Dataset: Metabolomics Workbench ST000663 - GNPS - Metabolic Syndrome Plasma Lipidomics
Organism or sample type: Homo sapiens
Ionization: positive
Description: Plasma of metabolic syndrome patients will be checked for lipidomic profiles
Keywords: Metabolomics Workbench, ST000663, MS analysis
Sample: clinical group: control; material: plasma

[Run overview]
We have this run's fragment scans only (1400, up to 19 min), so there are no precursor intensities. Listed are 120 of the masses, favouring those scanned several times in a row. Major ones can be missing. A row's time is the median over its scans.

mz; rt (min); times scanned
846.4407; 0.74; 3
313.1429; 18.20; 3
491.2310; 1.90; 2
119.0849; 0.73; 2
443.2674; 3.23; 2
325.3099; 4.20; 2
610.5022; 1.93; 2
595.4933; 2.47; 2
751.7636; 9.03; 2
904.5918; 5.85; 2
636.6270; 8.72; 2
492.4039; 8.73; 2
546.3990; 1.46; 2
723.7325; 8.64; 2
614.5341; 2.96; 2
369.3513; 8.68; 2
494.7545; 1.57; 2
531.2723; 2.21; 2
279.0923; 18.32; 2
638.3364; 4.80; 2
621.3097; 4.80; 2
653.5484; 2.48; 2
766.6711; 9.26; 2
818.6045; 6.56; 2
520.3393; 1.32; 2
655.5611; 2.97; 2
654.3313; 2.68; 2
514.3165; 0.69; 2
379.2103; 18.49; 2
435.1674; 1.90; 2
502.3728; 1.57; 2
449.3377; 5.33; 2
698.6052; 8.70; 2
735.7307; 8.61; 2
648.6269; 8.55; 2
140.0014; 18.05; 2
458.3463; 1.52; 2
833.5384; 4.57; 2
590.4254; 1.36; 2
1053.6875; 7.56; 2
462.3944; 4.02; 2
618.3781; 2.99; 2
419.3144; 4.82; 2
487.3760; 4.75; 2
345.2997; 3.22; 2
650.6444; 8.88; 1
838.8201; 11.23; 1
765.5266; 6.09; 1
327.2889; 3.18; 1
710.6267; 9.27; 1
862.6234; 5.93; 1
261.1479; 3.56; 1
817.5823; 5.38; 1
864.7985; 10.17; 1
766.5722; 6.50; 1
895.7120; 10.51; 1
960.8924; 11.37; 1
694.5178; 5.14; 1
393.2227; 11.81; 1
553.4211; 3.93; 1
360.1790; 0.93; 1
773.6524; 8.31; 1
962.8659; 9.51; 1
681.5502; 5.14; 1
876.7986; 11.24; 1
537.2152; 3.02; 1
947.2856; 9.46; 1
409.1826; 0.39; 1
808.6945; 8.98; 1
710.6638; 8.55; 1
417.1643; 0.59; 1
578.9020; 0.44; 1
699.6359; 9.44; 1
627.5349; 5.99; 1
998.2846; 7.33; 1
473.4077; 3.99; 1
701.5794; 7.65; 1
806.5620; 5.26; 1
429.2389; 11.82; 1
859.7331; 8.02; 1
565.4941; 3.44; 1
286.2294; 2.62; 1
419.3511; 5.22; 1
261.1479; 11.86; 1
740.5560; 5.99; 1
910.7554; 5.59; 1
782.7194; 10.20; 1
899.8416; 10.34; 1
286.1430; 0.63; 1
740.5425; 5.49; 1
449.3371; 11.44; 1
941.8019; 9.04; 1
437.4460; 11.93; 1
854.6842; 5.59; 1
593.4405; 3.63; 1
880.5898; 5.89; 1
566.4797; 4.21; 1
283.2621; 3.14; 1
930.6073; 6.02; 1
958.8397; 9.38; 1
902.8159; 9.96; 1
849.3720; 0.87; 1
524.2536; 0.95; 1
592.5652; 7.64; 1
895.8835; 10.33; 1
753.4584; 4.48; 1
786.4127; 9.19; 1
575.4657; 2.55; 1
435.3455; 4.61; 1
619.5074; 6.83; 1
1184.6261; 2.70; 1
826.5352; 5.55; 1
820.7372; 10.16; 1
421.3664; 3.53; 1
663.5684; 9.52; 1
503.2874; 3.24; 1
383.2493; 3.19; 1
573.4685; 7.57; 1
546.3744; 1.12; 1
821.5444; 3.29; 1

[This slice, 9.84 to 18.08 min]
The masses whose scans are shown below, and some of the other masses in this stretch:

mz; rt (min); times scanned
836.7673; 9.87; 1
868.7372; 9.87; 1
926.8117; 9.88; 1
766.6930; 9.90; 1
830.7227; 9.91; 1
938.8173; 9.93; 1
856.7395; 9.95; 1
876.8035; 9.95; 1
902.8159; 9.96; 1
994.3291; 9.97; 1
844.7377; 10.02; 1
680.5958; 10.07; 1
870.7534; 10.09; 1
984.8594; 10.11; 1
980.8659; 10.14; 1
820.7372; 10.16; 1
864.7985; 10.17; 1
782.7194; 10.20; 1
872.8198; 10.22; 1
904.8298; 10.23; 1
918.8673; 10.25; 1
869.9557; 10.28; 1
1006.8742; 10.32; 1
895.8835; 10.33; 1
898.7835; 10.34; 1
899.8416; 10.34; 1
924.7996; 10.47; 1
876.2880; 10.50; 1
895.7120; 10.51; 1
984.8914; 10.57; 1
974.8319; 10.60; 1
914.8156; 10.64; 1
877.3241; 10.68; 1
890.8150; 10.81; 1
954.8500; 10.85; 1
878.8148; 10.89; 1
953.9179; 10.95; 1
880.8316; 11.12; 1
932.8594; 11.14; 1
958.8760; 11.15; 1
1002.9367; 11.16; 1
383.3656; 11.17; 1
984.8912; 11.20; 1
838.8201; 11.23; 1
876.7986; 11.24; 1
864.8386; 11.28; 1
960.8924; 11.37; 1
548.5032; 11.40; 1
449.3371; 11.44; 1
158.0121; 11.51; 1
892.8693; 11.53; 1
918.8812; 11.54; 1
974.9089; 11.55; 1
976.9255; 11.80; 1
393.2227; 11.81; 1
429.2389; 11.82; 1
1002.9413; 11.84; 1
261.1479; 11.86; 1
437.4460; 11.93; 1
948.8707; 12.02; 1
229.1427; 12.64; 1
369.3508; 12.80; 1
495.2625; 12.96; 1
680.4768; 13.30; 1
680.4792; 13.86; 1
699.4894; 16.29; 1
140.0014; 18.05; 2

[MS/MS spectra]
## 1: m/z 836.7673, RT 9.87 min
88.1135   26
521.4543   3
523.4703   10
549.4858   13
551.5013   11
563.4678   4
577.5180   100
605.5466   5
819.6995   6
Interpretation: Ion formula probably C52H102NO6+. This scan alone may not settle the call.
Annotated peaks:
577.5180: C37H69O4+

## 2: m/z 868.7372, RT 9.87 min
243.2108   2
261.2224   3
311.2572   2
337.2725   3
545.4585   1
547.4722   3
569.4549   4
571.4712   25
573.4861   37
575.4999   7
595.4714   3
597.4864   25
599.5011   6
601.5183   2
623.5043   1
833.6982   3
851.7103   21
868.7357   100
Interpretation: triacylglycerol; TG 52:6; C55H94O6; [M+NH4]+.
Annotated peaks:
243.2108: C18H27+
261.2224: C18H29O+
311.2572: C19H35O3+
547.4722: C35H63O4+
569.4549: C37H61O4+
571.4712: C37H63O4+
573.4861: C37H65O4+
595.4714: C39H63O4+
597.4864: C39H65O4+
601.5183: C39H69O4+
851.7103: C55H95O6+ loss of NH3
868.7357: C55H98NO6+ (precursor)

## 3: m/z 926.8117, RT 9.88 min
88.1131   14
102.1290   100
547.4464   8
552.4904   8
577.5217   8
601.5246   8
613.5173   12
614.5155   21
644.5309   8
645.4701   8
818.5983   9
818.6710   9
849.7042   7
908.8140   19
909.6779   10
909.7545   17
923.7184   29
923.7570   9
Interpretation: Ion formula probably C59H108NO6+.

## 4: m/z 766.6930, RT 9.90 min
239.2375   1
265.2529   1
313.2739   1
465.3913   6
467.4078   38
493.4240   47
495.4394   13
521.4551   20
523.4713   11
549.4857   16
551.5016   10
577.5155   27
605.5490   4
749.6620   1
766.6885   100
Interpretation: triacylglycerol; TG 44:1; C47H88O6; [M+NH4]+.
Annotated peaks:
493.4240: C31H57O4+
495.4394: C31H59O4+
521.4551: C33H61O4+
523.4713: C33H63O4+
551.5016: C35H67O4+
605.5490: C39H73O4+ loss of C8H19NO2
766.6885: C47H92NO6+ (precursor)

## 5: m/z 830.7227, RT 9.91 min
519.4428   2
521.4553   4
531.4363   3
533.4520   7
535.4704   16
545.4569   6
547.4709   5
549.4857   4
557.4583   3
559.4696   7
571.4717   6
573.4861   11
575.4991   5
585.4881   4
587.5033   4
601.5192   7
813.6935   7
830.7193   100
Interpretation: triacylglycerol; TG 49:4; C52H92O6; [M+NH4]+.
Annotated peaks:
519.4428: C33H59O4+
521.4553: C33H61O4+
535.4704: C34H63O4+
545.4569: C35H61O4+
547.4709: C35H63O4+
557.4583: C36H61O4+
571.4717: C37H63O4+
573.4861: C37H65O4+
585.4881: C38H65O4+
587.5033: C38H67O4+
601.5192: C39H69O4+
830.7193: C52H96NO6+ (precursor)

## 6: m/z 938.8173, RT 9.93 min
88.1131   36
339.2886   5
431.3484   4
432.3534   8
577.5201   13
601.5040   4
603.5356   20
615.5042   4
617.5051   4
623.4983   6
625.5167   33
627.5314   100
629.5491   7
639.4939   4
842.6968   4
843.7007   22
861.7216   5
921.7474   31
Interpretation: Formula only (level 4): ion C60H108NO6+; adduct uncertain.
Annotated peaks:
88.1131: C5H14N+
339.2886: C21H39O3+
577.5201: C37H69O4+
603.5356: C39H71O4+
629.5491: C41H73O4+

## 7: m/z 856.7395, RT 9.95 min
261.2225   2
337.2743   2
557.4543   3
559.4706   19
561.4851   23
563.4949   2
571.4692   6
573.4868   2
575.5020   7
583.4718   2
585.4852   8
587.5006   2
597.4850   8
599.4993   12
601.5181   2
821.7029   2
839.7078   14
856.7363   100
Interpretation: Level 3: TG 51:5 | C54H94O6 | [M+NH4]+.
Annotated peaks:
261.2225: C18H29O+
337.2743: C21H37O3+
559.4706: C36H63O4+
573.4868: C37H65O4+
575.5020: C37H67O4+
583.4718: C38H63O4+
601.5181: C39H69O4+
821.7029: C54H93O5+ loss of H2O + NH3
856.7363: C54H98NO6+ (precursor)

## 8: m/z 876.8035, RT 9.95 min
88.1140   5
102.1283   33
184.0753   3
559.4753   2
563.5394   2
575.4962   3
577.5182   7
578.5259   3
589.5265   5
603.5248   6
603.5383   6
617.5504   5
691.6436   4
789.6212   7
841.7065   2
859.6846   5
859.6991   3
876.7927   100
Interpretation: Ion formula C55H106NO6+; adduct and structure open. Class: Glycerolipids. This scan alone may not settle the call.
Annotated peaks:
184.0753: C12H10NO+
563.5394: C37H71O3+
577.5182: C37H69O4+
603.5248: C38H69NO4+•
603.5383: C39H71O4+
617.5504: C40H73O4+
876.7927: C55H106NO6+ (precursor)

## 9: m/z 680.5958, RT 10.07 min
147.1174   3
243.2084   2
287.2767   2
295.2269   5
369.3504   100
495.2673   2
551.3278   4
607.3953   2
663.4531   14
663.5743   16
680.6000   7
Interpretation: Ion C45H78NO3+, likely [M+NH4]+ of C45H74O3; structure open.
Annotated peaks:
295.2269: C18H31O3+
369.3504: C27H45+
663.5743: C45H75O3+ loss of NH3
680.6000: C45H78NO3+ (precursor)

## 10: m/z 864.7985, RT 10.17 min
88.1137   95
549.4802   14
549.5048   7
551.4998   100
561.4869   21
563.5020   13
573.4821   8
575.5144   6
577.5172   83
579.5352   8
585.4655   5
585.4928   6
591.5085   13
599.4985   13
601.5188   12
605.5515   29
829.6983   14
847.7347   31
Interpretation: Ion formula C54H106NO6+; adduct and structure open. This scan alone may not settle the call.

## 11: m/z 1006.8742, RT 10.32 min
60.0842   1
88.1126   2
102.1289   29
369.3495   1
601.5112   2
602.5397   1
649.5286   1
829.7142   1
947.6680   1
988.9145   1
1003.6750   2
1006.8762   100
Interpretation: Ion formula C65H116NO6+; adduct and structure open. This scan alone may not settle the call.
Annotated peaks:
88.1126: C5H14N+
102.1289: C6H16N+
1006.8762: C65H116NO6+ (precursor)

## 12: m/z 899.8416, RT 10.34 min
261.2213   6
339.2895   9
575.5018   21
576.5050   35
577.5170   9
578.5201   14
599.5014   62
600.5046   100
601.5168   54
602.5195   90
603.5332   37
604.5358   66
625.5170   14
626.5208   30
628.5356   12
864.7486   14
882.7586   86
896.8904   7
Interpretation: Ion formula probably C59H111O5+. Another ion of the same compound would help confirm this. Much of the strong signal is not assigned to this ion.

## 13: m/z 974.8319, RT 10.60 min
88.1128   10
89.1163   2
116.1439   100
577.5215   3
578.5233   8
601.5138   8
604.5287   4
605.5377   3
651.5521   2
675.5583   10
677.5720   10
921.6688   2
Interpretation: Ion formula probably C58H113NNaO8+. Another ion of the same compound would help confirm this.
Annotated peaks:
88.1128: C5H14N+
116.1439: C7H18N+

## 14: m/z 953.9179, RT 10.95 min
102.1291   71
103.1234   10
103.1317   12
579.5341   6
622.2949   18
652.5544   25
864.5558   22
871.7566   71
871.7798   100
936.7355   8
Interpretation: Ion formula probably C59H121N2O6+. Another ion of the same compound would help confirm this.

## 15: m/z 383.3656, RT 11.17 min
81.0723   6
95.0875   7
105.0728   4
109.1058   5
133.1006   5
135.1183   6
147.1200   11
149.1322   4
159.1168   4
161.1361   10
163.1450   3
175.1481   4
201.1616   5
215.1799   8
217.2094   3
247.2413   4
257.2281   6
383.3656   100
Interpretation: Ion formula C28H47+; adduct and structure open. This scan alone may not settle the call.

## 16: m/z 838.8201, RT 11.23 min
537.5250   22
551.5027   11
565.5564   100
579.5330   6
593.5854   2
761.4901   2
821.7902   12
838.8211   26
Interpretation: Ion formula probably C53H108NO5+.
Annotated peaks:
537.5250: C35H69O3+
565.5564: C37H73O3+
838.8211: C53H108NO5+ (precursor)

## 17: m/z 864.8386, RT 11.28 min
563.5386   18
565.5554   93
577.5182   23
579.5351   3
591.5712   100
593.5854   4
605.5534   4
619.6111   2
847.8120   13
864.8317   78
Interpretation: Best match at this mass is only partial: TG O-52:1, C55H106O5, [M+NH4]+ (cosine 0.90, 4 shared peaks).

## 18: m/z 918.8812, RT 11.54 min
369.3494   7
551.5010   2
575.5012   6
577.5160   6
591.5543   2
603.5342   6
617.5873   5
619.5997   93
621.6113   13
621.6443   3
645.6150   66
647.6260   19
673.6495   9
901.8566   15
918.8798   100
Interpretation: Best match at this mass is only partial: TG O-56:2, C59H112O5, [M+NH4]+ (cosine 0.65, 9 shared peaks). Losses from the precursor: NH3 to 901.8566.

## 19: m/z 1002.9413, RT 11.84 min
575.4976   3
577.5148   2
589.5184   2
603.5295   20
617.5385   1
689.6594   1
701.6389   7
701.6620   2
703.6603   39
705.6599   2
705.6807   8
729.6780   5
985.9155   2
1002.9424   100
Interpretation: Ion C64H124NO6+, likely [M+NH4]+ of C64H120O6; structure open. Class: Glycerolipids. This scan alone may not settle the call.
Annotated peaks:
589.5184: C38H69O4+
703.6603: C46H87O4+
729.6780: C48H89O4+
985.9155: C64H121O6+ loss of NH3
1002.9424: C64H124NO6+ (precursor)

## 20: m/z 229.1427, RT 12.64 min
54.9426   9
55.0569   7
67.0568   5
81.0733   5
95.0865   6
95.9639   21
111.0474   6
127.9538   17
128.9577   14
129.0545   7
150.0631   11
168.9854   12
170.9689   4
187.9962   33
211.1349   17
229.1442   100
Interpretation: Ion formula probably C12H21O4+. The call may need more than this one scan.

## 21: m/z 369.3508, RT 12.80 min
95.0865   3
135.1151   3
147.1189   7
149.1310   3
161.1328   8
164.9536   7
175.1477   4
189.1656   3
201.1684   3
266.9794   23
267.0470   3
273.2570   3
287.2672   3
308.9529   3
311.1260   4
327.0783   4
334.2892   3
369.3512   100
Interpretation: Ion formula probably C27H45+. May be an in-source fragment.

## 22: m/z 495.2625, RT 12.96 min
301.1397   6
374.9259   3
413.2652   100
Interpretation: Ion formula probably C30H40O4P+. May be an in-source fragment.

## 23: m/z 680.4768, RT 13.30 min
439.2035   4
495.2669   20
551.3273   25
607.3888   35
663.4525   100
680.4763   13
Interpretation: [M+NH4]+ of C42H63O4P; probably Tris(2,4-di-tert-butylphenyl)phosphate, CC(C)(C)c1ccc(OP(=O)(Oc2ccc(C(C)(C)C)cc2C(C)(C)C)Oc2ccc(C(C)(C)C)cc2C(C)(C)C)c(C(C)(C)C)c1 or a near isomer. Class: Organic phosphoric acids and derivatives.
Candidates for C42H63O4P [M+NH4]+, with the chance of each:
Tris(2,4-di-tert-butylphenyl)phosphate, CC(C)(C)c1ccc(OP(=O)(Oc2ccc(C(C)(C)C)cc2C(C)(C)C)Oc2ccc(C(C)(C)C)cc2C(C)(C)C)c(C(C)(C)C)c1 0.36
tris(3,5-ditert-butylphenyl) phosphate, CC(C)(C)c1cc(OP(=O)(Oc2cc(C(C)(C)C)cc(C(C)(C)C)c2)Oc2cc(C(C)(C)C)cc(C(C)(C)C)c2)cc(C(C)(C)C)c1 0.04
something else 0.60
Annotated peaks:
439.2035: C26H32O4P+
495.2669: C30H40O4P+ loss of C12H27N
551.3273: C34H48O4P+ loss of C8H19N
663.4525: C42H64O4P+ loss of NH3
680.4763: C42H67NO4P+ (precursor)

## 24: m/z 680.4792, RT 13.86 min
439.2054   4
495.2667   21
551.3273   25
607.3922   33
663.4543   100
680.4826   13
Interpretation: [M+NH4]+ of C42H63O4P; probably Tris(2,4-di-tert-butylphenyl)phosphate, CC(C)(C)c1ccc(OP(=O)(Oc2ccc(C(C)(C)C)cc2C(C)(C)C)Oc2ccc(C(C)(C)C)cc2C(C)(C)C)c(C(C)(C)C)c1 or a near isomer.
Candidates for C42H63O4P [M+NH4]+, with the chance of each:
Tris(2,4-di-tert-butylphenyl)phosphate, CC(C)(C)c1ccc(OP(=O)(Oc2ccc(C(C)(C)C)cc2C(C)(C)C)Oc2ccc(C(C)(C)C)cc2C(C)(C)C)c(C(C)(C)C)c1 0.36
tris(3,5-ditert-butylphenyl) phosphate, CC(C)(C)c1cc(OP(=O)(Oc2cc(C(C)(C)C)cc(C(C)(C)C)c2)Oc2cc(C(C)(C)C)cc(C(C)(C)C)c2)cc(C(C)(C)C)c1 0.04
something else 0.60
Annotated peaks:
495.2667: C30H40O4P+ loss of C12H27N
551.3273: C34H48O4P+ loss of C8H19N
607.3922: C38H56O4P+ loss of C4H11N
663.4543: C42H64O4P+ loss of NH3
680.4826: C42H67NO4P+ (precursor)

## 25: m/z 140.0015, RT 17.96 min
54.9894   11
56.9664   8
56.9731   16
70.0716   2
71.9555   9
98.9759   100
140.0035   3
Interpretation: Reads as inorganic or metal-containing ion.

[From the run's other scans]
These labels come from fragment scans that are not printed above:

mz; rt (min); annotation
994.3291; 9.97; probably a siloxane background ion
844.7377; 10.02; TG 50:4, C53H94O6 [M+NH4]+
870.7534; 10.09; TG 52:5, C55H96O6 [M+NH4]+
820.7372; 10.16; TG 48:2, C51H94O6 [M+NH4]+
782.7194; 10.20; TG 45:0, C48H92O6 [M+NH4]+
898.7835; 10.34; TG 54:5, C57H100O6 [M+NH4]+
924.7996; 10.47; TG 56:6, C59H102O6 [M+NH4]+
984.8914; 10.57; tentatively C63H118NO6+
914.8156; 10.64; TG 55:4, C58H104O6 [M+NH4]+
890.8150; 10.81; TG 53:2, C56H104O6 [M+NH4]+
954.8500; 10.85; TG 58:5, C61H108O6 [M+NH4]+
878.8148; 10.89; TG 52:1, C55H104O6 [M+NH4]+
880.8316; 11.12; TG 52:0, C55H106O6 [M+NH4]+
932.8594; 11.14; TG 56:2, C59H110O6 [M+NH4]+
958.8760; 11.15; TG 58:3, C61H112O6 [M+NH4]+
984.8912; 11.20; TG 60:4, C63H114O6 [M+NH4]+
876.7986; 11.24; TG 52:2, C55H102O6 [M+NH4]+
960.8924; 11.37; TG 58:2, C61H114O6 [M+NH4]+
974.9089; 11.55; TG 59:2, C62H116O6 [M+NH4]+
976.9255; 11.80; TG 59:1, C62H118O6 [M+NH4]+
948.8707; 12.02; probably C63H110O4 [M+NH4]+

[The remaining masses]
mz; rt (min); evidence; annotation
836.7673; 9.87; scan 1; tentatively C52H102NO6+
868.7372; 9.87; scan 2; TG 52:6, C55H94O6 [M+NH4]+
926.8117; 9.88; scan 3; tentatively C59H108NO6+
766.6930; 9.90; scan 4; TG 44:1, C47H88O6 [M+NH4]+
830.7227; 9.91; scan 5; TG 49:4, C52H92O6 [M+NH4]+
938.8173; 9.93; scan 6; C60H108NO6+
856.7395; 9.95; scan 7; TG 51:5, C54H94O6 [M+NH4]+
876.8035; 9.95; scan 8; probably C55H106NO6+
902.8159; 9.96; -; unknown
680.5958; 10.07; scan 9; probably C45H74O3 [M+NH4]+
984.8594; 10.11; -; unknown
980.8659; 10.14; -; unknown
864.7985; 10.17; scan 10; probably C54H106NO6+
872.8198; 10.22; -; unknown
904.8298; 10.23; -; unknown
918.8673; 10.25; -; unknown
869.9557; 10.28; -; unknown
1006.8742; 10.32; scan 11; probably C65H116NO6+
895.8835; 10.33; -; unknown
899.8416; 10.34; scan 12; tentatively C59H111O5+ (the spectrum may be mixed)
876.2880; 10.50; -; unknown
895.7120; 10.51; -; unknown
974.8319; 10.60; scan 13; tentatively C58H113NNaO8+
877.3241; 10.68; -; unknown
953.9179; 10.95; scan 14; tentatively C59H121N2O6+
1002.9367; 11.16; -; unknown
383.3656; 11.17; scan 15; probably C28H47+
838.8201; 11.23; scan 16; tentatively C53H108NO5+
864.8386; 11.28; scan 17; unknown
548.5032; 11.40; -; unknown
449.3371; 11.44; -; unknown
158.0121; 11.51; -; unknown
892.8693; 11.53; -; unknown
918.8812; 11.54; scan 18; unknown
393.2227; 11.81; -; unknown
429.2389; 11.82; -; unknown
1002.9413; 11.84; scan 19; probably C64H120O6 [M+NH4]+
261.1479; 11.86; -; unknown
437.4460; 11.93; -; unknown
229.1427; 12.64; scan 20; tentatively C12H21O4+
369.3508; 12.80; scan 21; tentatively C27H45+
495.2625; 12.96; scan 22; tentatively C30H40O4P+
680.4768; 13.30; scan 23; likely Tris(2,4-di-tert-butylphenyl)phosphate or an isomer, C42H63O4P [M+NH4]+, usually a lab contaminant
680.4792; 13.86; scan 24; likely Tris(2,4-di-tert-butylphenyl)phosphate or an isomer, C42H63O4P [M+NH4]+, usually a lab contaminant
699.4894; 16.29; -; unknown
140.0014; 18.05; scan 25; probably an inorganic or metal-containing ion